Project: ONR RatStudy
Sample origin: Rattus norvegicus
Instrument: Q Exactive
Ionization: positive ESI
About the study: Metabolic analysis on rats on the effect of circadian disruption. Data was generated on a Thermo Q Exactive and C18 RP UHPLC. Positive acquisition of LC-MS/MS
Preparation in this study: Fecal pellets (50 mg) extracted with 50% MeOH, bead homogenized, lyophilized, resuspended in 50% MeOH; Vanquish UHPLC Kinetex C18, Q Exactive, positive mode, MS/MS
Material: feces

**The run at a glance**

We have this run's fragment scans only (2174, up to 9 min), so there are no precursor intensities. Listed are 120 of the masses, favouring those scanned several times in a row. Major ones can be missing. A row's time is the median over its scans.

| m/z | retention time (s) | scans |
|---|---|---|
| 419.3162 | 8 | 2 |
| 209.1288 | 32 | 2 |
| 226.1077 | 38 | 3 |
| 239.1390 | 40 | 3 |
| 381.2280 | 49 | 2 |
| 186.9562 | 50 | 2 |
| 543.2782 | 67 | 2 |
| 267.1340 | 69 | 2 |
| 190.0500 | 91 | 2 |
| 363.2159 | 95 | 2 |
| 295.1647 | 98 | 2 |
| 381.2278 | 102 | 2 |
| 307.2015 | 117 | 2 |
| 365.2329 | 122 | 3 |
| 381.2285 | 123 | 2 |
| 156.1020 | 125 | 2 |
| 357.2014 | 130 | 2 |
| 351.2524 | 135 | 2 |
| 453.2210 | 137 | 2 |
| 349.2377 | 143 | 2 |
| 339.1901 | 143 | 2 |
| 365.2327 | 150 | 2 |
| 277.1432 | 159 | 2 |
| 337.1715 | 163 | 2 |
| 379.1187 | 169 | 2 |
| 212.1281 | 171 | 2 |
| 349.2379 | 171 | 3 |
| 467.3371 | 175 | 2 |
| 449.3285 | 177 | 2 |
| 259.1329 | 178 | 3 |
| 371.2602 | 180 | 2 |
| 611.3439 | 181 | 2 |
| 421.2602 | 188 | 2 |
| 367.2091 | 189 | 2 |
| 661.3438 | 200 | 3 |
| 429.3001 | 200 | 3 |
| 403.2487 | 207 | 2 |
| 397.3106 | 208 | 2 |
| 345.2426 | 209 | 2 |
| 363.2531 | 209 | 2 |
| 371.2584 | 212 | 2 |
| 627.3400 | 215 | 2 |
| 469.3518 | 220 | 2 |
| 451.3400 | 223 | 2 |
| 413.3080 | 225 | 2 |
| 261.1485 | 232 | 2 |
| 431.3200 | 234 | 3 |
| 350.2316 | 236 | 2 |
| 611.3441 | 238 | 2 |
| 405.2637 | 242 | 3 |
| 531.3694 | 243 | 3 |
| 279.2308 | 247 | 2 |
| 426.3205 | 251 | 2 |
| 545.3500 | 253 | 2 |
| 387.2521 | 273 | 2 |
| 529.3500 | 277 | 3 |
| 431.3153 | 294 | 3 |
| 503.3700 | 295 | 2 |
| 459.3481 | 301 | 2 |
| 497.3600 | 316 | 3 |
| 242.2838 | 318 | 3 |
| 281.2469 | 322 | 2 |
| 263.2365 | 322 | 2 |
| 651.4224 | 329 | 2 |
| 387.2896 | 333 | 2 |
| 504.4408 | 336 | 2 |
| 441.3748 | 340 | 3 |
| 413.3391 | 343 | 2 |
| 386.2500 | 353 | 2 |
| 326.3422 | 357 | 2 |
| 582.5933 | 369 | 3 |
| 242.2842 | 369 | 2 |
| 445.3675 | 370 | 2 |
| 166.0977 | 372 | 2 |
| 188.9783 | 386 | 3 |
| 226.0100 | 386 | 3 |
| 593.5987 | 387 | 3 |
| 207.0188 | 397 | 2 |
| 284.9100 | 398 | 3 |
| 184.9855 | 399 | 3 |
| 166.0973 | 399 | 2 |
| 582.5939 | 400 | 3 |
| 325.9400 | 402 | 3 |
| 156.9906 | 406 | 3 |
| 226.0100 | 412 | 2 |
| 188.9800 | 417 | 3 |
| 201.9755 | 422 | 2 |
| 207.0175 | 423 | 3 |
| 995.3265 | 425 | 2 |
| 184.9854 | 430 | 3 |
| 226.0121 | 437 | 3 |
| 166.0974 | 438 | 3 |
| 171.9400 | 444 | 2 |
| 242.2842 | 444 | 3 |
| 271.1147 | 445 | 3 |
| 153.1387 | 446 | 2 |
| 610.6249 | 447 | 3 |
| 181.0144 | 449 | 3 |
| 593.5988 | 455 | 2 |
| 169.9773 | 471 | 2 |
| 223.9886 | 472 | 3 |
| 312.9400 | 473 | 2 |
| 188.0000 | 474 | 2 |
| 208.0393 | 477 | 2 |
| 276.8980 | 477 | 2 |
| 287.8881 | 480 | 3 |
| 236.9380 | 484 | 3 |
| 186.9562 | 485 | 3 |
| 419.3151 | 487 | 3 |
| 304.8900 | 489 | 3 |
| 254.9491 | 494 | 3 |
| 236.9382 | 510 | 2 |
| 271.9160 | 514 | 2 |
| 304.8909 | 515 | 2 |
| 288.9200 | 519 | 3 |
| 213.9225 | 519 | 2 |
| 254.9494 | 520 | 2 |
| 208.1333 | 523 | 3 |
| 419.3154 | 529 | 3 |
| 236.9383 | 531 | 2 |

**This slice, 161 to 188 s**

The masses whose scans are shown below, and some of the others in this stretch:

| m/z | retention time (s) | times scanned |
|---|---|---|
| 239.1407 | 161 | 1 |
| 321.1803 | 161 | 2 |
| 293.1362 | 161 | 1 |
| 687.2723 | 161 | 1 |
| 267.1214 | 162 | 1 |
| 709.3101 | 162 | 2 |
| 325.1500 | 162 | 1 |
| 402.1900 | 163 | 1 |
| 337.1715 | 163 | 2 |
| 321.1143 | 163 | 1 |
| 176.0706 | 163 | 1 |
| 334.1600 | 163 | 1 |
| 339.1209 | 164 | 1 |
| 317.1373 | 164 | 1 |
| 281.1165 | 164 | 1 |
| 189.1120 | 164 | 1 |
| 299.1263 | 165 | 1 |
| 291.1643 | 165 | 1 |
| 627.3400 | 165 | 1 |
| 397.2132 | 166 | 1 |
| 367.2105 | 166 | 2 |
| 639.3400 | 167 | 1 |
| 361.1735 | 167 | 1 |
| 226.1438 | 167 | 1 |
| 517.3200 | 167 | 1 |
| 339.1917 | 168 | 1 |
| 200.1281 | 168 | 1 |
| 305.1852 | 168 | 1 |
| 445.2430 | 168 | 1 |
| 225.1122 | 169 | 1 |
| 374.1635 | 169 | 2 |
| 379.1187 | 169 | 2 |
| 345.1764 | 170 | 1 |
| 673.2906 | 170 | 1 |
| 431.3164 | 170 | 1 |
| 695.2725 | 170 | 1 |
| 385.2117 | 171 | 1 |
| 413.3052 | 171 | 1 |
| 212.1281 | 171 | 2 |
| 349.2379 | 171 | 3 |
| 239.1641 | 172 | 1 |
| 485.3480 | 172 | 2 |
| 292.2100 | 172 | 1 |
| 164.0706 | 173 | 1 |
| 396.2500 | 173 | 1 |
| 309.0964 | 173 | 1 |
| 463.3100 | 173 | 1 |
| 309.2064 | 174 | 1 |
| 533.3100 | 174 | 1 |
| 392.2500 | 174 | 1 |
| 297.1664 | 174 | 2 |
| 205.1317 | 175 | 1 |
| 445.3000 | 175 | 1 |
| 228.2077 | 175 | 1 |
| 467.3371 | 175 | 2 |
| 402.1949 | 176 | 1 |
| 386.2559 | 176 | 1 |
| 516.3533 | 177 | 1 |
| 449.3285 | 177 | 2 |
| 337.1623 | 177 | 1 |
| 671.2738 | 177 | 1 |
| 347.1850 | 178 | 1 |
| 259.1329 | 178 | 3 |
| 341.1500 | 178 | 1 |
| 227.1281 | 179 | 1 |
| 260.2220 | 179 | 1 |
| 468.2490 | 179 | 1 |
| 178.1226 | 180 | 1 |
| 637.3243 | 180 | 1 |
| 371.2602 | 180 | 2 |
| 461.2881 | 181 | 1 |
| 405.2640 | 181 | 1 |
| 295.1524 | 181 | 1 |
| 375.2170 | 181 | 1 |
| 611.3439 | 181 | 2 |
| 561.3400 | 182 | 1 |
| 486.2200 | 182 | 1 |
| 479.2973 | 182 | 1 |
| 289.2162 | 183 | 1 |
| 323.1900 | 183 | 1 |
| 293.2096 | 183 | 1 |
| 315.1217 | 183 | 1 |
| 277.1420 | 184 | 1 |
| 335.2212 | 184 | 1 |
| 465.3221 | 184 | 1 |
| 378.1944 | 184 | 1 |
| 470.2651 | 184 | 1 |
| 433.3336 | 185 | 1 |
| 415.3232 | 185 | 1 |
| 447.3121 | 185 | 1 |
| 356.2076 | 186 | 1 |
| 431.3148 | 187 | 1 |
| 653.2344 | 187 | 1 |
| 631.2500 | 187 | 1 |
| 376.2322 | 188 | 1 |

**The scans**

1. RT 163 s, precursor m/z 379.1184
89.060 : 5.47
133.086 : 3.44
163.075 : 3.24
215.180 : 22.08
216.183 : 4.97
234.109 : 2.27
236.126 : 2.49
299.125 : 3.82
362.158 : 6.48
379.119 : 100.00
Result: Small ions: 89.060 C4H9O2+. Commonly read as 89.060 (polyethylene glycol unit), though other structures fit.

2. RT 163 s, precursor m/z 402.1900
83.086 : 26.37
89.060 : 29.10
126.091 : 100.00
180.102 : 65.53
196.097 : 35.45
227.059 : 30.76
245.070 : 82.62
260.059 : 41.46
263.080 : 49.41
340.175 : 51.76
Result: Small ions: 89.060 C4H9O2+, 83.086 C6H11+. Commonly read as 89.060 (polyethylene glycol unit), though other structures fit.

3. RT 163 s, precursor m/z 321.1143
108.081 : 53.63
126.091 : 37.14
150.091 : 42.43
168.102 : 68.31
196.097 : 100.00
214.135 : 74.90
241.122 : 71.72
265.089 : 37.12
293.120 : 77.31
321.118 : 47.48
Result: Neutral losses: CO to 293.120. Small ions: 108.081 C7H10N+.

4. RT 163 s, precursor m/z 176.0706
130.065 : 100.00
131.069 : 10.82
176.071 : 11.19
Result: Likely Indole-3-acetic acid, O=C(O)Cc1c[nH]c2ccccc12 (C10H9NO2, [M+H]+).
Chance of each structure for C10H9NO2 [M+H]+: Indole-3-acetic acid, O=C(O)Cc1c[nH]c2ccccc12 82%; none of these 18%
Peaks: 130.065 C9H8N+ indolylmethyl (quinolinium); 176.071 precursor

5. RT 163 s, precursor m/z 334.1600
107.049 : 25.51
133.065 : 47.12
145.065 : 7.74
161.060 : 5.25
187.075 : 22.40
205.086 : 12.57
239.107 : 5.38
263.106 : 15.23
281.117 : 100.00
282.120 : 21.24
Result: Reads as metal adduct ion.

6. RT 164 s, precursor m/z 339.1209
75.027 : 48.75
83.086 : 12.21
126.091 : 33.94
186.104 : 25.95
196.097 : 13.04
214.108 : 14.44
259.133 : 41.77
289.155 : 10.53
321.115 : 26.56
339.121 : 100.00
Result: Ion formula C20H19O5+; adduct and structure open. A better scan would help confirm this.

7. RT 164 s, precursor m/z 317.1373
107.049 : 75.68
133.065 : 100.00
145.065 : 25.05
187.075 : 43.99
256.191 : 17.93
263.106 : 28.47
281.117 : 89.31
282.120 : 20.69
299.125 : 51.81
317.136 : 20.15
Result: Best ion formula, uncertain: C16H22NaO5+. A better scan would help confirm this.
Peaks: 107.049 C7H7O+; 133.065 C9H9O+; 145.065 C10H9O+; 187.075 C12H11O2+; 299.125 C16H20NaO4+ (loss of H2O); 317.136 precursor

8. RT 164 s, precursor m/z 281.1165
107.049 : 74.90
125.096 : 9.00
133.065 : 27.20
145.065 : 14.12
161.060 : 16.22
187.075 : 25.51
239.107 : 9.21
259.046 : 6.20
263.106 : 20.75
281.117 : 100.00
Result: Ion formula C18H17O3+; adduct and structure open.
Chance of each structure: Enterolactone, O=C1OCC(Cc2cccc(O)c2)C1Cc1cccc(O)c1 as [M+H-H2O]+ 24%; O=CC(=Cc1ccc(O)cc1)CC=Cc1ccc(O)cc1 as [M+H]+ 9%; none of these 67%
Peaks: 107.049 C7H7O+; 133.065 C9H9O+; 145.065 C10H9O+; 161.060 C10H9O2+; 187.075 C12H11O2+ (loss of C6H6O); 239.107 C16H15O2+ (loss of C2H2O); 263.106 C18H15O2+ (loss of H2O); 281.117 precursor

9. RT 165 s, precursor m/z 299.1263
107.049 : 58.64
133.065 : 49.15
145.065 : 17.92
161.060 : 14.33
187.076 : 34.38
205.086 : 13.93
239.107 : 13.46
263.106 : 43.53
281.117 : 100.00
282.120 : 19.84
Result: [M+H]+ of C18H18O4. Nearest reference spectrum Enterolactone, O=C1OCC(Cc2cccc(O)c2)C1Cc1cccc(O)c1; the fit is partial, so an isomer is as likely. Compound class: Lignans, neolignans and related compounds / Furanoid lignans.
Peaks: 107.049 C7H7O+; 133.065 C9H9O+; 145.065 C10H9O+; 161.060 C10H9O2+; 187.076 C12H11O2+; 205.086 C12H13O3+ (loss of C6H6O); 239.107 C16H15O2+ (loss of C2H4O2); 263.106 C18H15O2+ (loss of 2 H2O); 281.117 C18H17O3+ (loss of H2O)

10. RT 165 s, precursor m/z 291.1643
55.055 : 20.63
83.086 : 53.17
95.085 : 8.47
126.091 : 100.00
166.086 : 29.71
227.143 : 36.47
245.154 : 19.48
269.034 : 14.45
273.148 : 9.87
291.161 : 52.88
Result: Small ions: 95.085 C7H11+, 83.086 C6H11+, 55.055 C4H7+.

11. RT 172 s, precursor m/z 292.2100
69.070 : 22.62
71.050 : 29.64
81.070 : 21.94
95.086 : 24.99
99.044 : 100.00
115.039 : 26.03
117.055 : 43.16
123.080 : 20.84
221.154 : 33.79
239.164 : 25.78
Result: Tentatively the lipid FA 14:1;O3 (C14H26O5, [M+NH4]+).
Peaks: 69.070 C5H9+; 71.050 C4H7O+; 81.070 C6H9+; 95.086 C7H11+; 99.044 C5H7O2+; 115.039 C5H7O3+; 117.055 C5H9O3+; 123.080 C8H11O+; 221.154 C14H21O2+; 239.164 C14H23O3+ (loss of 2 H2O + NH3)

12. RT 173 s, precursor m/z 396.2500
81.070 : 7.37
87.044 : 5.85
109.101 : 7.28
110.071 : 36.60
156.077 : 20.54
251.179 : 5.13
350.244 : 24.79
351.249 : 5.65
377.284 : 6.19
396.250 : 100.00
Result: C20H34N3O5+; most likely C20H33N3O5 as [M+H]+. No structure assigned. Class: Carboxylic acids and derivatives.
Chance of each structure for C20H33N3O5 [M+H]+: O=C(O)CCCCCCCCCCCCC(=O)NC(Cc1cnc[nH]1)C(=O)O (in silico) 15%; CCCCCCCCCCOC(=O)CCC(=O)NC(Cc1cnc[nH]1)C(=O)O (in silico) 3%; none of these 82%
Peaks: 81.070 C6H9+; 87.044 C4H7O2+; 109.101 C8H13+; 110.071 C5H8N3+; 156.077 C6H10N3O2+; 251.179 C19H23+; 350.244 C19H32N3O3+ (loss of CH2O2); 396.250 precursor

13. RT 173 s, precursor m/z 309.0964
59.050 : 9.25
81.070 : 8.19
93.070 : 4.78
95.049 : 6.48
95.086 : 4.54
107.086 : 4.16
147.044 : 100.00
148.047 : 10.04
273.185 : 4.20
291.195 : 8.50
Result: Best ion formula, uncertain: C15H17O7+.
Peaks: 59.050 C3H7O+; 81.070 C6H9+; 93.070 C7H9+; 95.049 C6H7O+; 95.086 C7H11+; 107.086 C8H11+; 147.044 C9H7O2+

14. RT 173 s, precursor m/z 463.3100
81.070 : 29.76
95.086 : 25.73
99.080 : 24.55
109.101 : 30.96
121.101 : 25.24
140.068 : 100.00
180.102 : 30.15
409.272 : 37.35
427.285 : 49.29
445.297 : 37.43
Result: Best ion formula, uncertain: C27H43O6+.
Peaks: 81.070 C6H9+; 95.086 C7H11+; 99.080 C6H11O+; 109.101 C8H13+; 409.272 C27H37O3+ (loss of 3 H2O); 427.285 C27H39O4+ (loss of 2 H2O); 445.297 C27H41O5+ (loss of H2O)

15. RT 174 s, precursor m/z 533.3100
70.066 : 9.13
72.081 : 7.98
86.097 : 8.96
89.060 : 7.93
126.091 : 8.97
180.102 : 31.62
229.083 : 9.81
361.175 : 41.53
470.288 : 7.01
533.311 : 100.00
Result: Small ions: 89.060 C4H9O2+, 86.097 C5H12N+, 72.081 C4H10N+, 70.066 C4H8N+. Commonly read as 89.060 (polyethylene glycol unit), 86.097 (leucine or isoleucine immonium), 70.066 (proline immonium), though other structures fit.

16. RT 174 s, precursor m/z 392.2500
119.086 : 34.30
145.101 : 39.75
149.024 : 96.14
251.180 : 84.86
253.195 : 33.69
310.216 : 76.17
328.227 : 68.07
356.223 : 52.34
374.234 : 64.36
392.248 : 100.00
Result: Small ions: 145.101 C11H13+, 119.086 C9H11+.

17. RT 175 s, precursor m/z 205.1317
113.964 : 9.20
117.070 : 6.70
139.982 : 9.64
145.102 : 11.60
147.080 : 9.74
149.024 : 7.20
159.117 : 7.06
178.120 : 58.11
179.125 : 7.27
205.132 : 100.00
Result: Ion formula C10H18N2NaO+; adduct and structure open. A better scan would help confirm this.

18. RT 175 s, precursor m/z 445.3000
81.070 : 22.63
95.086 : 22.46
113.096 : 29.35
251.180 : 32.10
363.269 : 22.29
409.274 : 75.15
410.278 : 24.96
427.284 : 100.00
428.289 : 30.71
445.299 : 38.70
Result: Small ions: 95.086 C7H11+, 81.070 C6H9+.

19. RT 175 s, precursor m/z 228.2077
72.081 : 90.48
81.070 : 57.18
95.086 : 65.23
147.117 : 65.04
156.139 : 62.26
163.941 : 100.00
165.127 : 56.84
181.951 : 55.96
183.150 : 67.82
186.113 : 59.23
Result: Best ion formula, uncertain: C12H26N3O+. A better scan would help confirm this.
Peaks: 72.081 C4H10N+; 81.070 C6H9+; 95.086 C7H11+; 156.139 C9H18NO+ (loss of C3H8N2); 183.150 C10H19N2O+ (loss of C2H7N)

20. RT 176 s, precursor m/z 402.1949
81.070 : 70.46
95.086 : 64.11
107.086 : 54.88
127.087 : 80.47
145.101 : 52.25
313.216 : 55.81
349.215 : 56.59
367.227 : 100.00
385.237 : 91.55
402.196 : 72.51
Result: Small ions: 145.101 C11H13+, 107.086 C8H11+, 95.086 C7H11+, 81.070 C6H9+.

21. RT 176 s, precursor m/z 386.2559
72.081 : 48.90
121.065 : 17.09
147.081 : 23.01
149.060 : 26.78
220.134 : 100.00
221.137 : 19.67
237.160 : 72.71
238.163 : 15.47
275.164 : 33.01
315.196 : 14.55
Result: Best ion formula, uncertain: C20H36NO6+. A better scan would help confirm this.

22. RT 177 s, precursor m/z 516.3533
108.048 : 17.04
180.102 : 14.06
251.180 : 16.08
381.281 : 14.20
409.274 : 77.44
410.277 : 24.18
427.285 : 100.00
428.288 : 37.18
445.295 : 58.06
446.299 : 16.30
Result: C27H50NO8+; most likely C27H46O8 as [M+NH4]+. No structure assigned. Class: Steroids and steroid derivatives.
Peaks: 180.102 C10H14NO2+; 251.180 C19H23+; 381.281 C26H37O2+; 427.285 C27H39O4+; 445.295 C27H41O5+

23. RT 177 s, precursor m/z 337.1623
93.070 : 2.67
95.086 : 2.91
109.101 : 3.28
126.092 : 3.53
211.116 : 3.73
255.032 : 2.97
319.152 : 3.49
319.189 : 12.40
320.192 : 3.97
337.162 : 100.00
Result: C16H26NaO6+; most likely C16H26O6 as [M+Na]+. No structure assigned. A better scan would help confirm this.
Peaks: 93.070 C7H9+; 95.086 C7H11+; 109.101 C8H13+; 319.152 C16H24NaO5+ (loss of H2O); 337.162 precursor

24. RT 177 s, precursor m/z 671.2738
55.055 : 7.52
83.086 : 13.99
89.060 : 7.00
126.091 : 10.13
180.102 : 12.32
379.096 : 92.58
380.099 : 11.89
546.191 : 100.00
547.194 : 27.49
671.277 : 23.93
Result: Small ions: 89.060 C4H9O2+, 83.086 C6H11+, 55.055 C4H7+.

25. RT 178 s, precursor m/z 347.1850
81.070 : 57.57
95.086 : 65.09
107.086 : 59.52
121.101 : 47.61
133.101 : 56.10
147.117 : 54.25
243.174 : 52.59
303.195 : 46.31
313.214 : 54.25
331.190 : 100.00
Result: Best ion formula, uncertain: C20H27O5+.
Peaks: 81.070 C6H9+; 95.086 C7H11+; 107.086 C8H11+; 147.117 C11H15+; 243.174 C17H23O+; 303.195 C19H27O3+ (loss of CO2)

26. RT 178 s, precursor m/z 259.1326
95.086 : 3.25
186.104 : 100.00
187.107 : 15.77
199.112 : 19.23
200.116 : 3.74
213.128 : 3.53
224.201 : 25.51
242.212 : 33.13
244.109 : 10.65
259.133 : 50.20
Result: C16H19O3+; most likely C16H18O3 as [M+H]+. No structure assigned.
Peaks: 199.112 C14H15O+ (loss of C2H4O2); 259.133 precursor

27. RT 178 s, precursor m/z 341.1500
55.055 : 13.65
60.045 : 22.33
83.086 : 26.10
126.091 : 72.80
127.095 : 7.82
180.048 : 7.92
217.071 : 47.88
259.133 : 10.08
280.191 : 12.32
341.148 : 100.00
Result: Best ion formula, uncertain: C17H22N2NaO4+. Another ion of the same compound would help confirm this.
Peaks: 55.055 C4H7+; 60.045 C2H6NO+; 83.086 C6H11+; 126.091 C7H12NO+; 259.133 C16H19O3+ (loss of CH3N2NaO); 341.148 precursor

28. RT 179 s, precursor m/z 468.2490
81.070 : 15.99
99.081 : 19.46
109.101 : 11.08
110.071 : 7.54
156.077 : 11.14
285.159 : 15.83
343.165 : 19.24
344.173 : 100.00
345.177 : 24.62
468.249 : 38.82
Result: Small ions: 109.101 C8H13+, 81.070 C6H9+. Ranked ion formulas (unconfirmed): C26H34N3O5+, score 0.19.

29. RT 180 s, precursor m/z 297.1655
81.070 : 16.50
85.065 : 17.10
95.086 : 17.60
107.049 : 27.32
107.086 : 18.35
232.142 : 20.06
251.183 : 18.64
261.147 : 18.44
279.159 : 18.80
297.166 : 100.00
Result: Appears at about the same time as scan 11, and the two masses fit one molecule, C14H26O5, as [M+NH4]+ there and [M+Na]+ here. The ion is then C14H26NaO5+.
Peaks: 81.070 C6H9+; 85.065 C5H9O+; 95.086 C7H11+; 107.049 C7H7O+; 107.086 C8H11+; 279.159 C14H24NaO4+ (loss of H2O); 297.166 precursor

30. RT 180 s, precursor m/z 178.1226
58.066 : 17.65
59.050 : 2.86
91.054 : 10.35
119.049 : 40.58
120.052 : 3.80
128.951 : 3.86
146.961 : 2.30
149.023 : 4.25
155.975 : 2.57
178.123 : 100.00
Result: Tentatively trimethyl(phenacyl)azanium, C[N+](C)(C)CC(=O)c1ccccc1 (C11H16NO, [M]+).
Chance of each structure for C11H16NO [M]+: trimethyl(phenacyl)azanium, C[N+](C)(C)CC(=O)c1ccccc1 61%; none of these 39%
Peaks: 58.066 C3H8N+; 59.050 C3H7O+; 91.054 C7H7+ (loss of C4H9NO); 119.049 C8H7O+ (loss of C3H9N); 178.123 precursor

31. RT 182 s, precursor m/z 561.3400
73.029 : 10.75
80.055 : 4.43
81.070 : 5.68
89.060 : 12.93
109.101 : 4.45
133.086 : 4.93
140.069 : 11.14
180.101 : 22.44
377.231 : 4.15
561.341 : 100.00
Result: Small ions: 109.101 C8H13+, 89.060 C4H9O2+, 81.070 C6H9+, 73.029 C3H5O2+. Commonly read as 89.060 (polyethylene glycol unit), though other structures fit.

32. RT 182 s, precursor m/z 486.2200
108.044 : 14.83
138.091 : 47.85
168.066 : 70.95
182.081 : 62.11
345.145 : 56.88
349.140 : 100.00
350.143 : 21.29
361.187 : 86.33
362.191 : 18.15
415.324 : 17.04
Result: Unassigned.

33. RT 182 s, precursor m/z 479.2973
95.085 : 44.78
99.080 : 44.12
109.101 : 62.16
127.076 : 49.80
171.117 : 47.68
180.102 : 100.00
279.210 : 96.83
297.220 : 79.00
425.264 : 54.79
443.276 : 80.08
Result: Best ion formula, uncertain: C27H43O7+. A better scan would help confirm this.
Peaks: 95.085 C7H11+; 99.080 C6H11O+; 109.101 C8H13+; 127.076 C7H11O2+; 171.117 C13H15+; 297.220 C21H29O+; 443.276 C27H39O5+ (loss of 2 H2O)

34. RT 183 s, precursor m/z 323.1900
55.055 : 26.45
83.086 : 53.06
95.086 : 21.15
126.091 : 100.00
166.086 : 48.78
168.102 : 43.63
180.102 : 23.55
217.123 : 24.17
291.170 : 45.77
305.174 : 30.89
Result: Small ions: 95.086 C7H11+, 83.086 C6H11+, 55.055 C4H7+.

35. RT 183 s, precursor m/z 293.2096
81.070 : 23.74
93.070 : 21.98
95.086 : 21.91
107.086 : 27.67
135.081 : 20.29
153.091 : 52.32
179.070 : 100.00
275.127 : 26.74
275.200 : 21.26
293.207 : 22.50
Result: Best ion formula, uncertain: C18H29O3+.
Peaks: 81.070 C6H9+; 93.070 C7H9+; 95.086 C7H11+; 107.086 C8H11+; 135.081 C9H11O+; 153.091 C9H13O2+; 179.070 C10H11O3+; 275.200 C18H27O2+ (loss of H2O)

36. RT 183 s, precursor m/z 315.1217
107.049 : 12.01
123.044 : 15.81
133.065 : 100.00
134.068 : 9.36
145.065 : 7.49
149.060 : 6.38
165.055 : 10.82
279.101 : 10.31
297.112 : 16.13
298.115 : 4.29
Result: C18H19O5+; most likely C18H18O5 as [M+H]+. No structure assigned. Class: Furanoid lignans.
Chance of each structure for C18H18O5 [M+H]+: 5-Hydroxyenterolactone, O=C1OCC(Cc2cccc(O)c2)C1Cc1cc(O)cc(O)c1 26%; 4'-Hydroxyenterolactone, O=C1OCC(Cc2ccc(O)c(O)c2)C1Cc1cccc(O)c1 10%; 4-Hydroxyenterolactone, O=C1OCC(Cc2cccc(O)c2)C1Cc1ccc(O)c(O)c1 8%; 6'-Hydroxyenterolactone, O=C1OCC(Cc2cc(O)ccc2O)C1Cc1cccc(O)c1 4%; 6-Hydroxyenterolactone, O=C1OCC(Cc2cccc(O)c2)C1Cc1cc(O)ccc1O 4%; none of these 48%
Peaks: 107.049 C7H7O+; 123.044 C7H7O2+; 133.065 C9H9O+; 145.065 C10H9O+; 149.060 C9H9O2+; 165.055 C9H9O3+; 279.101 C18H15O3+ (loss of 2 H2O); 297.112 C18H17O4+ (loss of H2O)

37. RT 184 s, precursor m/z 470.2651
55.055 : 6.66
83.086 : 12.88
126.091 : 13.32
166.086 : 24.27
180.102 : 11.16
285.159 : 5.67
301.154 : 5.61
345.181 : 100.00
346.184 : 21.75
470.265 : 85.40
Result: Small ions: 83.086 C6H11+, 55.055 C4H7+. Ranked ion formulas (unconfirmed): C26H36N3O5+, score 0.19.

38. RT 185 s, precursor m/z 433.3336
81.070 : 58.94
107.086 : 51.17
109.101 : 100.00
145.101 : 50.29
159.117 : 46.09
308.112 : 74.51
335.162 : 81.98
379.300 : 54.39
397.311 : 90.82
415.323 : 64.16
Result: Ion formula C27H45O4+; adduct and structure open. Class: Steroids and steroid derivatives. A better scan would help confirm this.
Peaks: 81.070 C6H9+; 107.086 C8H11+; 109.101 C8H13+; 145.101 C11H13+; 159.117 C12H15+; 379.300 C27H39O+ (loss of 3 H2O); 397.311 C27H41O2+ (loss of 2 H2O); 415.323 C27H43O3+ (loss of H2O)

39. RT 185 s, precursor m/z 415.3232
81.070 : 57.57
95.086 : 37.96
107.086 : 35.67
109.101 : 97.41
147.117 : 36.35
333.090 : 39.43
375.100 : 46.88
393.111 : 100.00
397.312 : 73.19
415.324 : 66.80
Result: Ion formula C27H43O3+; adduct and structure open. Class: Steroids and steroid derivatives.
Peaks: 81.070 C6H9+; 95.086 C7H11+; 107.086 C8H11+; 109.101 C8H13+; 147.117 C11H15+; 397.312 C27H41O2+ (loss of H2O); 415.324 precursor

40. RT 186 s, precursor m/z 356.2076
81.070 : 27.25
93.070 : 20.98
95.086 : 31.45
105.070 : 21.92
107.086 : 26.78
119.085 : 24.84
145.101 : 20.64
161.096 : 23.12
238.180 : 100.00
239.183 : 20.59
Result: Best ion formula, uncertain: C18H30NO6+. A better scan would help confirm this.
Peaks: 81.070 C6H9+; 93.070 C7H9+; 95.086 C7H11+; 105.070 C8H9+; 107.086 C8H11+; 119.085 C9H11+; 145.101 C11H13+; 161.096 C11H13O+; 238.180 C14H24NO2+

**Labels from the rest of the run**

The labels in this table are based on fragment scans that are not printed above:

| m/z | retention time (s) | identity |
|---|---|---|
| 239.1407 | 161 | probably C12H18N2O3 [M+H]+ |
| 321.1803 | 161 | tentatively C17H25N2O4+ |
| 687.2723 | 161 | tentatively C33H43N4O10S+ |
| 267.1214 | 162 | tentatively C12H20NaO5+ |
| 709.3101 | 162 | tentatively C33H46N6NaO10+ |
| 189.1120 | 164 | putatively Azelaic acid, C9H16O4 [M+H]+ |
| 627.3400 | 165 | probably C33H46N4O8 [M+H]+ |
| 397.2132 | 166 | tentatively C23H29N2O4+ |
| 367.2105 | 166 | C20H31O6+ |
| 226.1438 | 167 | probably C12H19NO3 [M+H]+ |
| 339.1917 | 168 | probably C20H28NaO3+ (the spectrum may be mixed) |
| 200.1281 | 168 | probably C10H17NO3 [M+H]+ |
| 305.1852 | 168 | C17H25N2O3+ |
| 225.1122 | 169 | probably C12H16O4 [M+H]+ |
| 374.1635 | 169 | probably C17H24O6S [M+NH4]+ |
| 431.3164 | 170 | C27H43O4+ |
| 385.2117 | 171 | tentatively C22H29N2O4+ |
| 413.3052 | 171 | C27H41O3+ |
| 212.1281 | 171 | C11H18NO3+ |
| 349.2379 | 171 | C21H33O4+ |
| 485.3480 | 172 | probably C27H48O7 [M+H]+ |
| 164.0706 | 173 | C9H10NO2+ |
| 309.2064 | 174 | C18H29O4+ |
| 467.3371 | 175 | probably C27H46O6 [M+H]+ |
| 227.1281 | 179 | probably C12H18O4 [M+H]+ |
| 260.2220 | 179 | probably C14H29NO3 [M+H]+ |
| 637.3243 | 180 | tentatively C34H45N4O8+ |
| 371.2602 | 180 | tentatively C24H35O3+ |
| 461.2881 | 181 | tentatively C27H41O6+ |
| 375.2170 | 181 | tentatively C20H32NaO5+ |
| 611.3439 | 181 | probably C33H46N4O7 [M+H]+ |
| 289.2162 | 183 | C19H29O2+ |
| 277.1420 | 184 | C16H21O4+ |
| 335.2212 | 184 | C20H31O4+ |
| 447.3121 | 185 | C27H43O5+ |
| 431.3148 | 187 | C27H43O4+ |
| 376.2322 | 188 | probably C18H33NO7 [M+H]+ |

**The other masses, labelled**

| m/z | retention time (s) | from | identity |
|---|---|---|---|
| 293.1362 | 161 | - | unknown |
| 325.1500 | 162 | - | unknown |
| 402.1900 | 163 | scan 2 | unknown |
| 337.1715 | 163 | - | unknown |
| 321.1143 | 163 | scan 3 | unknown |
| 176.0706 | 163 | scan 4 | likely Indole-3-acetic acid, C10H9NO2 [M+H]+ |
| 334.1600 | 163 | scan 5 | probably a metal adduct ion |
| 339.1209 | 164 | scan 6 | probably C20H19O5+ |
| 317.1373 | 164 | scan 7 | tentatively C16H22NaO5+ |
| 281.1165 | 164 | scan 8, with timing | probably [M+H-H2O]+ of the molecule that gives 299.1263 (tentatively Enterolactone or an isomer) |
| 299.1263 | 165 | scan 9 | tentatively Enterolactone or an isomer, C18H18O4 [M+H]+ |
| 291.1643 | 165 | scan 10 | unknown |
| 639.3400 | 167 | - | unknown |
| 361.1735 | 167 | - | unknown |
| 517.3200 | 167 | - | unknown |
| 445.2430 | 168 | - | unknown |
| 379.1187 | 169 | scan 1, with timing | probably [M+Na]+ of the molecule that gives 374.1635 (C17H24O6S) |
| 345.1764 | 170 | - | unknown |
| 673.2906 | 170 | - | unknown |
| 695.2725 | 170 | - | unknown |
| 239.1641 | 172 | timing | probably [M+H-2H2O]+ of the molecule that gives 292.2100 (tentatively FA 14:1;O3) |
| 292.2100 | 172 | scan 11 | tentatively FA 14:1;O3, C14H26O5 [M+NH4]+ |
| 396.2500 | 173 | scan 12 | probably C20H33N3O5 [M+H]+ |
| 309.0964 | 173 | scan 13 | tentatively C15H17O7+ |
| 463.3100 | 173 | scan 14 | tentatively C27H43O6+ |
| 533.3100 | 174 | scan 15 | unknown |
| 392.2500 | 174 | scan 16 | unknown |
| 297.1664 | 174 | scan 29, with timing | probably [M+Na]+ of the molecule that gives 292.2100 (tentatively FA 14:1;O3) |
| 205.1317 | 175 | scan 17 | probably C10H18N2NaO+ |
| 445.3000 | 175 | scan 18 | unknown |
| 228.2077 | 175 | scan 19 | tentatively C12H26N3O+ |
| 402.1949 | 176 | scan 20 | unknown |
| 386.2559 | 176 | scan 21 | tentatively C20H36NO6+ |
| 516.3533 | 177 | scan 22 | probably C27H46O8 [M+NH4]+ |
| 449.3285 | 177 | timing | probably [M+H-2H2O]+ of the molecule that gives 485.3480 (C27H48O7) |
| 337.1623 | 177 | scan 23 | probably C16H26O6 [M+Na]+ |
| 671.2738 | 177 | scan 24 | unknown |
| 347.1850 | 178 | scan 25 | tentatively C20H27O5+ |
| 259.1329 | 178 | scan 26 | probably C16H18O3 [M+H]+ |
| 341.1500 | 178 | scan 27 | tentatively C17H22N2NaO4+ |
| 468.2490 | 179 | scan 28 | unknown |
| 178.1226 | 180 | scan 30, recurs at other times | tentatively trimethyl(phenacyl)azanium, C11H16NO [M]+ (perhaps background, or a peak's tail) |
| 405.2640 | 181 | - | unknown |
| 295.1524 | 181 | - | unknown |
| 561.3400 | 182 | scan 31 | unknown |
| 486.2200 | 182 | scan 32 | unknown |
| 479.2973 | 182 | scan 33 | tentatively C27H43O7+ |
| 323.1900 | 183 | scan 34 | unknown |
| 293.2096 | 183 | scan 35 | tentatively C18H29O3+ |
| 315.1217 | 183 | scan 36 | probably C18H18O5 [M+H]+ |
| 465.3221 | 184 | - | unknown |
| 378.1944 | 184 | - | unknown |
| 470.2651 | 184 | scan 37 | unknown |
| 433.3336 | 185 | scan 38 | probably C27H45O4+ |
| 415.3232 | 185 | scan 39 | C27H43O3+ |
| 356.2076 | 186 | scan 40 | tentatively C18H30NO6+ |
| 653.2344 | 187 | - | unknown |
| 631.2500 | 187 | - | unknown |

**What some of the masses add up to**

- At 165 s, 2 masses probably come from one molecule, tentatively Enterolactone or an isomer (C18H18O4): 299.1263 [M+H]+ and 281.1165 [M+H-H2O]+.
- At 169 s, 2 masses probably come from one molecule, C17H24O6S: 374.1635 [M+NH4]+ and 379.1187 [M+Na]+.
- At 172 s, 2 masses probably come from one molecule, C27H48O7: 485.3480 [M+H]+ and 449.3285 [M+H-2H2O]+.
- At 172 s, 3 masses probably come from one molecule, tentatively FA 14:1;O3 (C14H26O5): 292.2100 [M+NH4]+, 297.1664 [M+Na]+ and 239.1641 [M+H-2H2O]+.